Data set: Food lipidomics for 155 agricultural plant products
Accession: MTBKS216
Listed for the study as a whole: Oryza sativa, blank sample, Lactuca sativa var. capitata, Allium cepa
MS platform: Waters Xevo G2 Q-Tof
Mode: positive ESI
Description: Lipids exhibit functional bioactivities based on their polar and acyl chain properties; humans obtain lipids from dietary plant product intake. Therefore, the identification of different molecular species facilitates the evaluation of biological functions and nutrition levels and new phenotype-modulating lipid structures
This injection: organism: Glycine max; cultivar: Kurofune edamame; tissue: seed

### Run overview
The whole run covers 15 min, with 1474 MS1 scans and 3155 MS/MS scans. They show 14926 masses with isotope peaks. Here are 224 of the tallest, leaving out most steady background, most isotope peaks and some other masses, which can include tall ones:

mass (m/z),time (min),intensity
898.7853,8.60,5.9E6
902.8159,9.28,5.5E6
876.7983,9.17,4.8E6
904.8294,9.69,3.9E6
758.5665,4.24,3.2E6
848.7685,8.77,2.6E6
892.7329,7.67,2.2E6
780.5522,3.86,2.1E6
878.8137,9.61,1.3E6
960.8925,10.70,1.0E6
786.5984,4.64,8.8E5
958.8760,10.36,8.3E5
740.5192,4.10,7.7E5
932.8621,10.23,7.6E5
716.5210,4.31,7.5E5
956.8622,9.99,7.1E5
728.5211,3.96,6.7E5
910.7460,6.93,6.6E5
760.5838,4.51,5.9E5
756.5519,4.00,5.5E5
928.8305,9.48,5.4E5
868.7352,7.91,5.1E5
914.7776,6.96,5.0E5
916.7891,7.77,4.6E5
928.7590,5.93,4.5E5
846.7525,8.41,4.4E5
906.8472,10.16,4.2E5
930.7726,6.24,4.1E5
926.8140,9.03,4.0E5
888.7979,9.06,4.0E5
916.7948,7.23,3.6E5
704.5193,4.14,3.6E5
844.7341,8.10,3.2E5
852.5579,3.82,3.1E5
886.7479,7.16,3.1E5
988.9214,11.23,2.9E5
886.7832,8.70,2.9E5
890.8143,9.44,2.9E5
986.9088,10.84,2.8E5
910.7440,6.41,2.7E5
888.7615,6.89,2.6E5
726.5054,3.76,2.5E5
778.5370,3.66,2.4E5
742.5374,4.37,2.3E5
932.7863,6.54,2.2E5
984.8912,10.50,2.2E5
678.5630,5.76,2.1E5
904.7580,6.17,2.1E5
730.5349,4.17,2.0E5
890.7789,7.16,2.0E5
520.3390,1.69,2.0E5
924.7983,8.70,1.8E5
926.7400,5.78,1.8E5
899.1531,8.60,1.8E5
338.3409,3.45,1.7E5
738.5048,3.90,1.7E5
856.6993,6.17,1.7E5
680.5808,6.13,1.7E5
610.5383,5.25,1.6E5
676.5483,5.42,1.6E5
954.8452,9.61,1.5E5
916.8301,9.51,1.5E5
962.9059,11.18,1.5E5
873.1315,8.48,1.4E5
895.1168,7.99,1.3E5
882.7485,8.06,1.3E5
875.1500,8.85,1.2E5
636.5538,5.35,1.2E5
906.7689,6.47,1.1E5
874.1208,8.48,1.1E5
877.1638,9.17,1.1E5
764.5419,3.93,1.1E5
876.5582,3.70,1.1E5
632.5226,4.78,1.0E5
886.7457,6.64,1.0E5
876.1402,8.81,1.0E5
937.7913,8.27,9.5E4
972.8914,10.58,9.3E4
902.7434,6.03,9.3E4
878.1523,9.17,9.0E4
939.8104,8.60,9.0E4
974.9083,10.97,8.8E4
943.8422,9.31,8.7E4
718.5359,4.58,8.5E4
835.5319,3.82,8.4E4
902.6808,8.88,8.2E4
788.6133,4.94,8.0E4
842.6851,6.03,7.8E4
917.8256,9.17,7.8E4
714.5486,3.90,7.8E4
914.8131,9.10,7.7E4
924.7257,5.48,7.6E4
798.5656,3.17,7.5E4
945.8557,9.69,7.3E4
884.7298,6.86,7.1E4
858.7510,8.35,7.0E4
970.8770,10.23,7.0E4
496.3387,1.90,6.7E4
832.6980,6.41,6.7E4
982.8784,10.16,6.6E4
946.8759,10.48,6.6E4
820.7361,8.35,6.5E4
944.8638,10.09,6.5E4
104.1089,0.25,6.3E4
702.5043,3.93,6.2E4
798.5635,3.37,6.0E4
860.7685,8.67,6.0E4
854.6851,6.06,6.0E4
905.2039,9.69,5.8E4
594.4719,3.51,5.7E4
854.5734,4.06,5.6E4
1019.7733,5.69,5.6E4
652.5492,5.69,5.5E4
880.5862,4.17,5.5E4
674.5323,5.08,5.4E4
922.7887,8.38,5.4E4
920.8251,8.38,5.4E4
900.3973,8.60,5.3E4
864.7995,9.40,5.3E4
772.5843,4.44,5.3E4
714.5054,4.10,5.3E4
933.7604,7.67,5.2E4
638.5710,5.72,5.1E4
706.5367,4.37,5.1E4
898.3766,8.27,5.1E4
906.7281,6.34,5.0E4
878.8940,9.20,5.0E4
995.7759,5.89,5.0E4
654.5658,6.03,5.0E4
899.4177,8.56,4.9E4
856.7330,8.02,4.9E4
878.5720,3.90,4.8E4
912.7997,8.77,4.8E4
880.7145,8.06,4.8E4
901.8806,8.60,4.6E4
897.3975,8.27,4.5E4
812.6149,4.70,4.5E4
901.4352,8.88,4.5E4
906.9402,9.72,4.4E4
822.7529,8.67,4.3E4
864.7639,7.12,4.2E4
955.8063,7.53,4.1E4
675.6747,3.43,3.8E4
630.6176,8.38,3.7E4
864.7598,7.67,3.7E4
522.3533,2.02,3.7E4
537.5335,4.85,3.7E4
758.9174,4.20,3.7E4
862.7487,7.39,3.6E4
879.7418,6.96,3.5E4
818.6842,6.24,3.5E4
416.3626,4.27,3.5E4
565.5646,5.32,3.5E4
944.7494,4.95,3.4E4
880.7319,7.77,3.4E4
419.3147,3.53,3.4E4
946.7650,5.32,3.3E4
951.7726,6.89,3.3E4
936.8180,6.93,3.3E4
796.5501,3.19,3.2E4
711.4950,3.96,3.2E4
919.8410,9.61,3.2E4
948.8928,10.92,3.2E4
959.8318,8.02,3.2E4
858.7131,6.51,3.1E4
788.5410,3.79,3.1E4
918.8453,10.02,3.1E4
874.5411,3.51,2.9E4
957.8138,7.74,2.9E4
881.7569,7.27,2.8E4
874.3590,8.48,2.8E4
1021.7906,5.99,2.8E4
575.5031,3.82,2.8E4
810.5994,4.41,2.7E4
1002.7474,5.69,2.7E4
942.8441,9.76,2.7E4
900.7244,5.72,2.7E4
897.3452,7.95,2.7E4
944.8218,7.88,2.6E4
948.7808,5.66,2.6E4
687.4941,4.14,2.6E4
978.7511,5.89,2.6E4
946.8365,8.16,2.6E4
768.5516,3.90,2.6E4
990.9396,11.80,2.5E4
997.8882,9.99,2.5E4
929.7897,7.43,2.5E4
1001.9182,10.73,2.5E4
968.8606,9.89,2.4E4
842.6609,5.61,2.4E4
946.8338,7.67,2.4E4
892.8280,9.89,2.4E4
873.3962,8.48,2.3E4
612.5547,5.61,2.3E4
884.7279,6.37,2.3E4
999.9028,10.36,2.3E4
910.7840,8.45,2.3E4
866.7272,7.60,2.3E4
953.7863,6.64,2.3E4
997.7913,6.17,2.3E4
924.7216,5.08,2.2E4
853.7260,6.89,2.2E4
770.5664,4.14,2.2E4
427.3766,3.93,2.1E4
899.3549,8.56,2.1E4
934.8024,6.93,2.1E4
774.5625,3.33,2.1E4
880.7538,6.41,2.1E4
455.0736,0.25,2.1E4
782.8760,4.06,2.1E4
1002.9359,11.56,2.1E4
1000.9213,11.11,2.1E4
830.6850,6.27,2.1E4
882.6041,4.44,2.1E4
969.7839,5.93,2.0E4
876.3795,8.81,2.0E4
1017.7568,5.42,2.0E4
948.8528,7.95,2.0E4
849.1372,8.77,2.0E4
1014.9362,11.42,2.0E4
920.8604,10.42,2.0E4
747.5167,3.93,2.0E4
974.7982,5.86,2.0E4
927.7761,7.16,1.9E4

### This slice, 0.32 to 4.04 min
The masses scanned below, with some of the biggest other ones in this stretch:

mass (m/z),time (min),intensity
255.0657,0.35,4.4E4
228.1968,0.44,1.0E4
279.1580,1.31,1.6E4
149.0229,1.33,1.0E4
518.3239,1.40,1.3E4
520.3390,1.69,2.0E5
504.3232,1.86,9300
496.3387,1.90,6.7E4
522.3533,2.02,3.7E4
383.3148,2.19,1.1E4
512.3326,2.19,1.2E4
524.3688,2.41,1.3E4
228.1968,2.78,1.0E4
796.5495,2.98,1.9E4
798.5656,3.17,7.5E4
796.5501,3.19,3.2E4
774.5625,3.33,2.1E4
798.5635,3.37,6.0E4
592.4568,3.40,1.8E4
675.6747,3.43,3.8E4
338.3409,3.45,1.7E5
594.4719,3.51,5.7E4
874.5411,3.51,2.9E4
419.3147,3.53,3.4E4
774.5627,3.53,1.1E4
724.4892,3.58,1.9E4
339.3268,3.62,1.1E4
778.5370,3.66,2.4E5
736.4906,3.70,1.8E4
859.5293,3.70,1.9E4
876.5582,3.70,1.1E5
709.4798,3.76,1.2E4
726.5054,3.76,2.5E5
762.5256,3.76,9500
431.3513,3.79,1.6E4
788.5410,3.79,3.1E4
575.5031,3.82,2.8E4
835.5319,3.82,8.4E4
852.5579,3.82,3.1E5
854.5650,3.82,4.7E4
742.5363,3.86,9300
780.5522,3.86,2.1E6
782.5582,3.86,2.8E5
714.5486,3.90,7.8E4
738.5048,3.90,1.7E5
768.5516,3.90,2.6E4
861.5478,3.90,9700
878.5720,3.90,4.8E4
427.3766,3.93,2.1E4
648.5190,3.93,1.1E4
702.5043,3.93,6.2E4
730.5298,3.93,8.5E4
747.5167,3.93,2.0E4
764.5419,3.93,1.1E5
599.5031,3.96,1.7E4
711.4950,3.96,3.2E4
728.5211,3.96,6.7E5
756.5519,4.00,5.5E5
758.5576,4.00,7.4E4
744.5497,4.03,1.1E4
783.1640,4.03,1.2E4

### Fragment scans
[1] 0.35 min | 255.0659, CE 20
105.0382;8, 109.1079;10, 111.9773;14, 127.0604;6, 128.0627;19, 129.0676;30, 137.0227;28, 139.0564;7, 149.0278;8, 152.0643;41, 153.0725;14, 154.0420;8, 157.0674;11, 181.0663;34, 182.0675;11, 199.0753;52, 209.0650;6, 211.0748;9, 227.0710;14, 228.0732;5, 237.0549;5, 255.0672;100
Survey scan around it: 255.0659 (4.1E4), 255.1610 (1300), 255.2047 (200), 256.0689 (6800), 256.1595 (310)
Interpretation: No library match. No formula scored well. Mass differences fit CO to 227.0710, C2H2O3 to 181.0663.

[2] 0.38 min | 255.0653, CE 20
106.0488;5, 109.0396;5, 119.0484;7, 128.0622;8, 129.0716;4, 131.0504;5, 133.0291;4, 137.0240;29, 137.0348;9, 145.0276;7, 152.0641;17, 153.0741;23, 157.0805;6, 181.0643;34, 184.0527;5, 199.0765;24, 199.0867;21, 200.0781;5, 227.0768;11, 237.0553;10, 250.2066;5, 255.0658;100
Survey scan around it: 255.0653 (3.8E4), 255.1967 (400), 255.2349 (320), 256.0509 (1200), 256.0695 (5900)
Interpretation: Ion formula C15H11O4+; adduct and structure open. Estimated probability 0.98.
Assigned peaks:
  119.0484 = C8H7O+
  128.0622 = C10H8+•
  133.0291 = C8H5O2+
  137.0240 = C7H5O3+
  145.0276 = C9H5O2+
  181.0643 = C13H9O+ (loss of C2H2O3)
  184.0527 = C12H8O2+•
  199.0765 = C13H11O2+ (loss of C2O2)
  237.0553 = C15H9O3+ (loss of H2O)
  255.0658 = C15H11O4+ (precursor)
Ranked candidates for C15H10O4 [M+H]+:
  7% Daidzein, O=c1c(-c2ccc(O)cc2)coc2cc(O)ccc12
  5% Hispidol, O=C1C(=Cc2ccc(O)cc2)Oc2cc(O)ccc21
  88% other

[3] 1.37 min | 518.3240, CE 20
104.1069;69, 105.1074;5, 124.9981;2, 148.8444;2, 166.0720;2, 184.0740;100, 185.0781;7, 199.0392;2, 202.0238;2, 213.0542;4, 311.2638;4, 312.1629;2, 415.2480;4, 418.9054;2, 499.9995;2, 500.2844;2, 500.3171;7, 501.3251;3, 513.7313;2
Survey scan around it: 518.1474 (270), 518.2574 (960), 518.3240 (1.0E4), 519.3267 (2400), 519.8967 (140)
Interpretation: LPC 18:3, C26H48NO7P, [M+H]+; lysophosphatidylcholine by its class-specific fragments.
Assigned peaks:
  104.1069 = C5H14NO+
  184.0740 = C5H15NO4P+

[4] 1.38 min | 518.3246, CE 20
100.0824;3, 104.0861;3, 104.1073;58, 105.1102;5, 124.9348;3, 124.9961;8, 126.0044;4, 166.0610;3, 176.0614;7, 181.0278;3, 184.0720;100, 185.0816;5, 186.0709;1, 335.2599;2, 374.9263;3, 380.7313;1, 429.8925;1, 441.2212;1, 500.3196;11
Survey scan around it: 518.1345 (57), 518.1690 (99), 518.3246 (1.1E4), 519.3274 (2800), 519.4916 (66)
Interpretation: Fragments are those of a lysophosphatidylcholine. Mass fits LPC 18:3, C26H48NO7P, as [M+H]+. The chain is known only by its carbons and double bonds.
Assigned peaks:
  104.1073 = C5H14NO+
  185.0816 = C9H13O4+

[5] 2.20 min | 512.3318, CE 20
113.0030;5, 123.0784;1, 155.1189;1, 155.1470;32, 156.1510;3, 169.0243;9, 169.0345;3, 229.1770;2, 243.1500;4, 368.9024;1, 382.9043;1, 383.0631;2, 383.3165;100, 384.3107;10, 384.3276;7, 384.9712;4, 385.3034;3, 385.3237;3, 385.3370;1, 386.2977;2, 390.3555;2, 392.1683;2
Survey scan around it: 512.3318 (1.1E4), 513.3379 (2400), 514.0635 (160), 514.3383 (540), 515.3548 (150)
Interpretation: Likely CCCCCCCCCC(=O)OCC(COP(=O)(O)OC)OC(=O)CCCCCCCCC (C24H47O8P, [M+NH4]+). Estimated probability 0.81.
Assigned peaks:
  383.3165 = C23H43O4+
  384.3107 = C22H42NO4+
Ranked candidates for C24H47O8P [M+NH4]+:
  81% CCCCCCCCCC(=O)OCC(COP(=O)(O)OC)OC(=O)CCCCCCCCC
  19% other

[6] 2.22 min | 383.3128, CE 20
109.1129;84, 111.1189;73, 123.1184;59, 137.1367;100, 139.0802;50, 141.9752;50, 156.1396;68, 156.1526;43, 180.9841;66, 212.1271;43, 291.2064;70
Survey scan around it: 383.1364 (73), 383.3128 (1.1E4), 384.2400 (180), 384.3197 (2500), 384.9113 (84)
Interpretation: Appears at about the same time as scan 5, whose fragments include this mass, so it may be a piece formed before the scan. Without that clue: Best ion formula, uncertain: C23H43O4+. May be an in-source fragment. Some main peaks are unassigned, so the spectrum may be mixed.

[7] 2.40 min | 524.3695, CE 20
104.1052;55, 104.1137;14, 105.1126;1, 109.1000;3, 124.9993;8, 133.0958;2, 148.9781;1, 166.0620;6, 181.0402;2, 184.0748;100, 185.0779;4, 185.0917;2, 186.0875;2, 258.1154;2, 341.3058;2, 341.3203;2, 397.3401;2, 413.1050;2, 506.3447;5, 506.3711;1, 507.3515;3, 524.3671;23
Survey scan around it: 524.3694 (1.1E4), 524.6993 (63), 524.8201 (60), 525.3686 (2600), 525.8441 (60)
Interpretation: Ion formula C26H55NO7P+; adduct and structure open. Estimated probability 0.97. Likely class: Glycerophospholipids. This scan alone may not settle the call.
Assigned peaks:
  124.9993 = C2H6O4P+
  166.0620 = C5H13NO3P+
  184.0748 = C12H10NO+
  524.3671 = C26H55NO7P+ (precursor)

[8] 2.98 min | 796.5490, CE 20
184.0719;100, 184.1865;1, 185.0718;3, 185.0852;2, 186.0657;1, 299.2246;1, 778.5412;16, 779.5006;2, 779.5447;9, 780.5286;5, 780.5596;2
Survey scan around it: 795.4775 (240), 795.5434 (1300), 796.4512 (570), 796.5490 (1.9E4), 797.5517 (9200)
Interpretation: Probably PC 36:5;O, C44H78NO9P, as [M+H]+. Estimated probability 0.88.
Assigned peaks:
  778.5412 = C44H77NO8P+ (loss of H2O)

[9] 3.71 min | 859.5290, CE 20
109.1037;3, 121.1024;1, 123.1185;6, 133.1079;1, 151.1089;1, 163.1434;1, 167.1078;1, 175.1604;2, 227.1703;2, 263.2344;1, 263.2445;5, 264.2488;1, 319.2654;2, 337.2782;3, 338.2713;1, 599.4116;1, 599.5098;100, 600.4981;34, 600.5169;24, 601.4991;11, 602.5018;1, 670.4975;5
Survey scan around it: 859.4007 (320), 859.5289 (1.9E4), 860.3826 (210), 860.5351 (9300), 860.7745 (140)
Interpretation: Best ion formula, uncertain: C45H80O13P+. This scan alone may not settle the call.

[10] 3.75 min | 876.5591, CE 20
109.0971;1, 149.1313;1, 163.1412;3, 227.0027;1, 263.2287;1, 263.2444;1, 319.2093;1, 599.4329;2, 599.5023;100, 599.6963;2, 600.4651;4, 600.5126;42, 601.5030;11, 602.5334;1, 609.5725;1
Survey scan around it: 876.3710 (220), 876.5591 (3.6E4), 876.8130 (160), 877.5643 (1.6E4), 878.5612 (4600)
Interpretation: Best ion formula, uncertain: C45H83NO13P+. Estimated probability 0.83. Likely class: Glycerophospholipids.
Assigned peaks:
  599.5023 = C39H67O4+
  600.4651 = C37H62NO5+
  601.5030 = C35H69O7+

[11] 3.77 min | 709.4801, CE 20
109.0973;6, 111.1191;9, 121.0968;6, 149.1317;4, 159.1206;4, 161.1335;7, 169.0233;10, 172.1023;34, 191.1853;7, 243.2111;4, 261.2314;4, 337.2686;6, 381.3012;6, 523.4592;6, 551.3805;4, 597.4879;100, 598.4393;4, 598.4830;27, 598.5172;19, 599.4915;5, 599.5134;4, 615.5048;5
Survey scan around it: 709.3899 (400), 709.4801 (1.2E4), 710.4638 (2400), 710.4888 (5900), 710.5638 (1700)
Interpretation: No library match. No formula scored well. Low-mass fragments fit 161.1335 C12H17+, 121.0968 C4H13N2O2+.

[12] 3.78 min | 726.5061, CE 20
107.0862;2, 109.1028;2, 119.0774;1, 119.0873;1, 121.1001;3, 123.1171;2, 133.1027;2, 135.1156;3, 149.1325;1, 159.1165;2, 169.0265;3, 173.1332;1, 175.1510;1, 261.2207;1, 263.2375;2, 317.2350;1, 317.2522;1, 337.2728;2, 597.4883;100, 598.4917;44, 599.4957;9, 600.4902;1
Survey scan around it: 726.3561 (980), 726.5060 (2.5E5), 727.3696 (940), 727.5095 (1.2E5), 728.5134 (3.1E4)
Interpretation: [M+NH4]+ of C40H69O8P; a weak lead is CCC=CCC=CCC=CCCCCCCCC(=O)OC(COC(=O)CCCCCCCC=CCC=CCCCCC)COP(=O)(O)OC or something close to it. Estimated probability 0.66. Likely class: Glycerophospholipids.

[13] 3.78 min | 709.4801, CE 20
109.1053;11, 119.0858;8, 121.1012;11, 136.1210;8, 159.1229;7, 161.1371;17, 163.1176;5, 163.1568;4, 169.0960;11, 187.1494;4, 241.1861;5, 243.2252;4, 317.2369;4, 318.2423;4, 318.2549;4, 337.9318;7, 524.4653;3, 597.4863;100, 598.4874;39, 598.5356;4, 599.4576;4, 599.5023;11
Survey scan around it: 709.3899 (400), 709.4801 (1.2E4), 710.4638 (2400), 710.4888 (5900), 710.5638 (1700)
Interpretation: Appears at about the same time as scan 12, and together they fit one molecule, C40H69O8P, as [M+NH4]+ there and [M+H]+ here. That would make the ion C40H70O8P+.
Assigned peaks:
  119.0858 = C9H11+
  121.1012 = C9H13+
  597.4863 = C39H65O4+
  599.5023 = C39H67O4+
Ranked candidates for C40H69O8P [M+H]+:
  10% CCC=CCC=CCC=CCC=CCCCCCCCCC(=O)OC(COC(=O)CCCCCCCC=CCCCC)COP(=O)(O)OC
  10% CCC=CCC=CCC=CCCCCCCCCCC(=O)OC(COC(=O)CCCCCCCC=CCC=CCCC)COP(=O)(O)OC
  9% CCC=CCC=CCC=CCC=CCCCCCCC(=O)OC(COC(=O)CCCCCCCC=CCCCCCC)COP(=O)(O)OC
  8% CCC=CCC=CCC=CCCCCCCCC(=O)OC(COC(=O)CCCCCCCC=CCC=CCCCCC)COP(=O)(O)OC
  8% CCC=CCC=CCC=CCCCCCC(=O)OC(COC(=O)CCCCCCCCCC=CCC=CCCCCC)COP(=O)(O)OC
  55% other

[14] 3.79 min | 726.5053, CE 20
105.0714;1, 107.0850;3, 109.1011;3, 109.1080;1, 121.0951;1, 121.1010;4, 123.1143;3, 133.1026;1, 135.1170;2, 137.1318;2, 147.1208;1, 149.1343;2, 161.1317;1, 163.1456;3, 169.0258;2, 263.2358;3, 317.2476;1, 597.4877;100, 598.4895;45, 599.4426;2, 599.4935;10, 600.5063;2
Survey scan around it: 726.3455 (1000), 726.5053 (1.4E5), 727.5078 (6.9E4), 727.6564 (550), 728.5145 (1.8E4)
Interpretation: [M+NH4]+ of C40H69O8P; a weak lead is CCC=CCC=CCC=CCCCCCCCC(=O)OC(COC(=O)CCCCCCCC=CCC=CCCCCC)COP(=O)(O)OC or something close to it. Estimated probability 0.65. Likely class: Glycerophospholipids.

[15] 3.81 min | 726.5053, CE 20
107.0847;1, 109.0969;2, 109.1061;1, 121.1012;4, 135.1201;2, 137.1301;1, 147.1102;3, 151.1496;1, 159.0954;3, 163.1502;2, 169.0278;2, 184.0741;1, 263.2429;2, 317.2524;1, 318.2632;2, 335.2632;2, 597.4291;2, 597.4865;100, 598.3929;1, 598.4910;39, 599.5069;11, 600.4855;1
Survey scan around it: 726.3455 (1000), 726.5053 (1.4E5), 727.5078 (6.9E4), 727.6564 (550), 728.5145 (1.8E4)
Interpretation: Ion formula C40H73NO8P+; adduct and structure open.

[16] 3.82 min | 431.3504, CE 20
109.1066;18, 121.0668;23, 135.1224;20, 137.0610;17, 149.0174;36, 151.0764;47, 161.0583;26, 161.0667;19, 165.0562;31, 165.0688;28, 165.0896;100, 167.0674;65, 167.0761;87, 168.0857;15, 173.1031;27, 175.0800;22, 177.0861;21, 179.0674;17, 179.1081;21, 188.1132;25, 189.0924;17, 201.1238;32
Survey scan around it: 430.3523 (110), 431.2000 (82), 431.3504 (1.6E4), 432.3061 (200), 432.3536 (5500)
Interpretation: Best ion formula, uncertain: C28H47O3+. This scan alone may not settle the call. Some main peaks are unassigned, so the spectrum may be mixed.

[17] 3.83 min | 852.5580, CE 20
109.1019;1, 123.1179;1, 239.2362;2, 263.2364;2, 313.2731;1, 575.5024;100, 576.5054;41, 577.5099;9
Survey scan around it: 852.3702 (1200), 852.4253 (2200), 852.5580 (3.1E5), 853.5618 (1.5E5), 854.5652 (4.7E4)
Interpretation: PI 34:2, C43H79O13P, [M+NH4]+; phosphatidylinositol by its class-specific fragments. Sum composition; the individual chains are not resolved.
Assigned peaks:
  575.5024 = C37H67O4+

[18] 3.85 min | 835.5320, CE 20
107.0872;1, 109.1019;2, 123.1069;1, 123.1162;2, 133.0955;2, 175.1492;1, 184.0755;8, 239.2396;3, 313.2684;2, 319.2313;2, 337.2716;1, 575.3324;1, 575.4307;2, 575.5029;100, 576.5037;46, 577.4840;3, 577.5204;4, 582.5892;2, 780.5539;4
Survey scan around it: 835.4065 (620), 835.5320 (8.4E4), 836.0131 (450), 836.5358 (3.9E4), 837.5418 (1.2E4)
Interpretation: Elutes with scan 17, and together they fit one molecule, C43H79O13P, as [M+NH4]+ there and [M+H]+ here. A weak lead: PI 34:2, C43H79O13P, [M+H]+. Estimated probability 0.63.
Assigned peaks:
  575.5029 = C37H67O4+
  577.5204 = C37H69O4+

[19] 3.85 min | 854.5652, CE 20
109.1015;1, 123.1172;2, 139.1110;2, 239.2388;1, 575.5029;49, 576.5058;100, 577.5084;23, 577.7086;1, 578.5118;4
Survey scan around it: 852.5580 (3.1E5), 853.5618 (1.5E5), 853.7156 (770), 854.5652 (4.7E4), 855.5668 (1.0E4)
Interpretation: Probably PI 34:2, C43H79O13P, as [M+NH4]+. The selected precursor is its M+2 isotope peak. Estimated probability 0.72.

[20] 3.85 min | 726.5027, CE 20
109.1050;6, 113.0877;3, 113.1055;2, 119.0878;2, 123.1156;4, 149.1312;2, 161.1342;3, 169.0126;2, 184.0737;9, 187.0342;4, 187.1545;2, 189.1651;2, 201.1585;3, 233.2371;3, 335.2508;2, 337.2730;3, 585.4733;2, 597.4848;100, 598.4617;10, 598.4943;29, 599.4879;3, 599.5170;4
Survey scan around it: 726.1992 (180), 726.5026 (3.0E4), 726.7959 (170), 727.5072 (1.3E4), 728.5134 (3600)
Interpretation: Ion formula C40H73NO8P+; adduct and structure open.

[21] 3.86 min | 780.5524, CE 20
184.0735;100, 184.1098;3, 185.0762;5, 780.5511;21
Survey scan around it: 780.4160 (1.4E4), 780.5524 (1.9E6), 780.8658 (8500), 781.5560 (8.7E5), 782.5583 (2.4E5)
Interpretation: C44H79NO8P+; most likely C44H78NO8P as [M+H]+. No structure assigned. Estimated probability 0.85. Likely class: Glycerophospholipids.
Assigned peaks:
  184.0735 = C5H15NO4P+
  780.5511 = C44H79NO8P+ (precursor)

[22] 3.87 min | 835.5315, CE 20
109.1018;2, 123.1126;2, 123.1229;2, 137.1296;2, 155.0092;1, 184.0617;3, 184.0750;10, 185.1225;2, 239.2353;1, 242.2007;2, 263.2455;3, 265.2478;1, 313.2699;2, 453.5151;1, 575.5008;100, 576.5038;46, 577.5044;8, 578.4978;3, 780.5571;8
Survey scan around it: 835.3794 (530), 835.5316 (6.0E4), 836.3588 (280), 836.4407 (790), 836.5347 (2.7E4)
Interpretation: Elutes with scan 17, and together they fit one molecule, C43H79O13P, as [M+NH4]+ there and [M+H]+ here. A weak lead: PI 34:2, C43H79O13P, [M+H]+. Estimated probability 0.62.
Assigned peaks:
  575.5008 = C37H67O4+

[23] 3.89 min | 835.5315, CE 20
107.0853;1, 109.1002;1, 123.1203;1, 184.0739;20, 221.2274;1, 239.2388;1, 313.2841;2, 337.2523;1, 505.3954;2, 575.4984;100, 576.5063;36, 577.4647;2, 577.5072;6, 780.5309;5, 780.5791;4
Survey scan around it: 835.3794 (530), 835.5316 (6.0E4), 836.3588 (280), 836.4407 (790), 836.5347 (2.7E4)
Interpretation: Appears at about the same time as scan 17, and the two masses fit one molecule, C43H79O13P, as [M+NH4]+ there and [M+H]+ here. A weak lead: PI 34:2, C43H79O13P, [M+H]+. Estimated probability 0.63.

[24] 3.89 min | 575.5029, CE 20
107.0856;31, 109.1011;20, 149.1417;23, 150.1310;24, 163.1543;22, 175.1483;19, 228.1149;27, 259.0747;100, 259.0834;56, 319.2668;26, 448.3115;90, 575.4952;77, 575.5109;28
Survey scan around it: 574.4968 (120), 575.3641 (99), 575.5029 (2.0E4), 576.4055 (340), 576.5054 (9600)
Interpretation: Appears at about the same time as scan 17, which has this ion among its fragments, so it may be a piece broken off in the ion source. Going by this scan only: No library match. No formula scored well. Low-mass fragments fit 109.1011 C8H13+, 107.0856 C8H11+.

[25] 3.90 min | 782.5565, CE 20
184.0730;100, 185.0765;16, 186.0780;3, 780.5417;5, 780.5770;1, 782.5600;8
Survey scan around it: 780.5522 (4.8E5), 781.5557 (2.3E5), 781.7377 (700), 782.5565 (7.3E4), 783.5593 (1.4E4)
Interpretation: Probably PC 36:5, C44H78NO8P, as [M+H]+. The selected precursor is its M+2 isotope peak. Estimated probability 0.88.

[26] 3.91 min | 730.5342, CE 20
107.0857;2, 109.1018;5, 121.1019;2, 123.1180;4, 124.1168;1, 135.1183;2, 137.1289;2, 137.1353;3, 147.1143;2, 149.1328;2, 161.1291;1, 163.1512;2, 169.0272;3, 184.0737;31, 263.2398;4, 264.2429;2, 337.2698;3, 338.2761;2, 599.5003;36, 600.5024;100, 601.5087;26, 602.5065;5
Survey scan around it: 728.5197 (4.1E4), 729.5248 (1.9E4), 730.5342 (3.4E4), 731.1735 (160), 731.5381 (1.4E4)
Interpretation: A weak lead: PC 32:2, C40H76NO8P, [M+H]+. Estimated probability 0.64.
Assigned peaks:
  109.1018 = C8H13+
  184.0737 = C5H15NO4P+
  599.5003 = C39H67O4+

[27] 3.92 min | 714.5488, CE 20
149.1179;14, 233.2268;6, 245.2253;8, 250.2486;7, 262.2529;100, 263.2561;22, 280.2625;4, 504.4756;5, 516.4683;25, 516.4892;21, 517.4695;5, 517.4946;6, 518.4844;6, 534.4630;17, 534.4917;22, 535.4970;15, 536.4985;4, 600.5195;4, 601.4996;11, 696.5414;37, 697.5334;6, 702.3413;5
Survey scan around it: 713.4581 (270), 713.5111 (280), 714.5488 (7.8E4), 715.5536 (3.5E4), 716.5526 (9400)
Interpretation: A weak lead: HexCer 34:2;O3, C40H75NO9, [M+H]+. Estimated probability 0.59.
Assigned peaks:
  149.1179 = C7H17O3+
  233.2268 = C17H29+
  245.2253 = C18H29+
  262.2529 = C18H32N+
  280.2625 = C18H34NO+
  504.4756 = C33H62NO2+
  516.4683 = C38H60+•
  516.4892 = C35H64O2+•
  534.4630 = C34H62O4+•
  696.5414 = C40H74NO8+ (loss of H2O)

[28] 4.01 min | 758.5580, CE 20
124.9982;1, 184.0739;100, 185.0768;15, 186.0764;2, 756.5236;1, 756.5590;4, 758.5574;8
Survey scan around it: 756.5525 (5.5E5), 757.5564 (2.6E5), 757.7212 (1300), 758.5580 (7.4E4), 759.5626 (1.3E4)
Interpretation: Probably PC 34:3, C42H78NO8P, as [M+H]+. The selected precursor is its M+2 isotope peak. Estimated probability 0.84.

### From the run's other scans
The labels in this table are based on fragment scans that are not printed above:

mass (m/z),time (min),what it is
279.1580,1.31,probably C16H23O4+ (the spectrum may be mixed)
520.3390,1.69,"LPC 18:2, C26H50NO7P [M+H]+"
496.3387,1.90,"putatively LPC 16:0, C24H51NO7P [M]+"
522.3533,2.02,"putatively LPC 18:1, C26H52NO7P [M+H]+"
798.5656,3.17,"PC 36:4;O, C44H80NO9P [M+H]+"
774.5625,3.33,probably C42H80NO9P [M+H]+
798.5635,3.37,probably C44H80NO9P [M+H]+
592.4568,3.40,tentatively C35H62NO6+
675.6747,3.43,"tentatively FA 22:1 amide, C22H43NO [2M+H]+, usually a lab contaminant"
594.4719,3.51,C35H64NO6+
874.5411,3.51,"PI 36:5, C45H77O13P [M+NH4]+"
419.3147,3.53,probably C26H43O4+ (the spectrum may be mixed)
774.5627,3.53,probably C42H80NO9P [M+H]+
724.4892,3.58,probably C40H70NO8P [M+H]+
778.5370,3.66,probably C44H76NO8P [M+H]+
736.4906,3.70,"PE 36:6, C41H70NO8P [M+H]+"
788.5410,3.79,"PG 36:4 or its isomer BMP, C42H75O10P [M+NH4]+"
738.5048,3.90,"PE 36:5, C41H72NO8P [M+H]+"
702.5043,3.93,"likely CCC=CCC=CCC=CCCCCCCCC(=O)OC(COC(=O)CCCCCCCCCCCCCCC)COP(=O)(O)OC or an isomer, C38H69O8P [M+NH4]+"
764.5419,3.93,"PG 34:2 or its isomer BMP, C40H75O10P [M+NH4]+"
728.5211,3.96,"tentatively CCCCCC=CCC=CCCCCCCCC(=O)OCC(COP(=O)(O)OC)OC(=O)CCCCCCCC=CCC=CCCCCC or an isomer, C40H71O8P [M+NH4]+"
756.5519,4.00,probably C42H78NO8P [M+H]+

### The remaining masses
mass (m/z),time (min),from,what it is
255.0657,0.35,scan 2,C15H11O4+
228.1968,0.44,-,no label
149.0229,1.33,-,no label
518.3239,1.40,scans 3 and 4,"LPC 18:3, C26H48NO7P [M+H]+"
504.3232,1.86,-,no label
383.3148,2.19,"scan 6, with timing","C23H43O4+, probably an in-source fragment of the molecule that gives 512.3326 (C24H47O8P)"
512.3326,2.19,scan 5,"likely CCCCCCCCCC(=O)OCC(COP(=O)(O)OC)OC(=O)CCCCCCCCC, C24H47O8P [M+NH4]+"
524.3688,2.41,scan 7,probably C26H55NO7P+
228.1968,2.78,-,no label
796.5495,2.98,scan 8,"likely PC 36:5;O, C44H78NO9P [M+H]+"
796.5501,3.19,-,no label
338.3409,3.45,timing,"probably [M+H]+ of the molecule that gives 675.6747 (tentatively FA 22:1 amide), usually a lab contaminant"
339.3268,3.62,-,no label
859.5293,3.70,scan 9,tentatively C45H80O13P+
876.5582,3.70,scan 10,tentatively C45H83NO13P+
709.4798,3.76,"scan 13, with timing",probably [M+H]+ of the molecule that gives 726.5054 (C40H69O8P)
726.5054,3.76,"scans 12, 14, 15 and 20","tentatively CCC=CCC=CCC=CCCCCCCCC(=O)OC(COC(=O)CCCCCCCC=CCC=CCCCCC)COP(=O)(O)OC or an isomer, C40H69O8P [M+NH4]+"
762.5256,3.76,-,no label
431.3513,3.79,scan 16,tentatively C28H47O3+ (the spectrum may be mixed)
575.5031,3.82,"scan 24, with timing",probably an in-source fragment of the molecule that gives 852.5579 (PI 34:2)
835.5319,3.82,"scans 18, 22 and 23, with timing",probably [M+H]+ of the molecule that gives 852.5579 (PI 34:2)
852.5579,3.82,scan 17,"PI 34:2, C43H79O13P [M+NH4]+"
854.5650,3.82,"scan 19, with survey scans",probably an isotope peak of 852.5579
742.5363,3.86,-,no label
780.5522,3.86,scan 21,probably C44H78NO8P [M+H]+
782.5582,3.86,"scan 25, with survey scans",probably an isotope peak of 780.5522
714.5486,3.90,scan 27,"tentatively HexCer 34:2;O3, C40H75NO9 [M+H]+"
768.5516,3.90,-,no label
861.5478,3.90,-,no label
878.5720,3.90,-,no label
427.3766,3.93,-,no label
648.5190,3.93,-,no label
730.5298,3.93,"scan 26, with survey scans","probably an isotope peak of 728.5211, and not the ion that its scan alone suggests"
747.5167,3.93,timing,probably [M+H]+ of the molecule that gives 764.5419 (PG 34:2 or its isomer BMP)
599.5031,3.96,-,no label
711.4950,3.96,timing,probably [M+H]+ of the molecule that gives 728.5211 (C40H71O8P)
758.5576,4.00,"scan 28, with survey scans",probably an isotope peak of 756.5519
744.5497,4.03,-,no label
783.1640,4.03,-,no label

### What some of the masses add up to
- At 2.19 min, 2 masses probably come from one molecule, likely CCCCCCCCCC(=O)OCC(COP(=O)(O)OC)OC(=O)CCCCCCCCC (C24H47O8P): 512.3326 [M+NH4]+ and 383.3148 fragment.
- At 3.43 min, 2 masses probably come from one molecule, tentatively FA 22:1 amide (C22H43NO), usually a lab contaminant: 675.6747 [2M+H]+ and 338.3409 [M+H]+.
- At 3.76 min, 2 masses probably come from one molecule, tentatively CCC=CCC=CCC=CCCCCCCCC(=O)OC(COC(=O)CCCCCCCC=CCC=CCCCCC)COP(=O)(O)OC or an isomer (C40H69O8P): 726.5054 [M+NH4]+ and 709.4798 [M+H]+.
- At 3.82 min, 3 masses probably come from one molecule, PI 34:2 (C43H79O13P): 852.5579 [M+NH4]+, 835.5319 [M+H]+ and 575.5031 fragment.
- At 3.93 min, 2 masses probably come from one molecule, PG 34:2 or its isomer BMP (C40H75O10P): 764.5419 [M+NH4]+ and 747.5167 [M+H]+.
- At 3.96 min, 2 masses probably come from one molecule, tentatively CCCCCC=CCC=CCCCCCCCC(=O)OCC(COP(=O)(O)OC)OC(=O)CCCCCCCC=CCC=CCCCCC or an isomer (C40H71O8P): 728.5211 [M+NH4]+ and 711.4950 [M+H]+.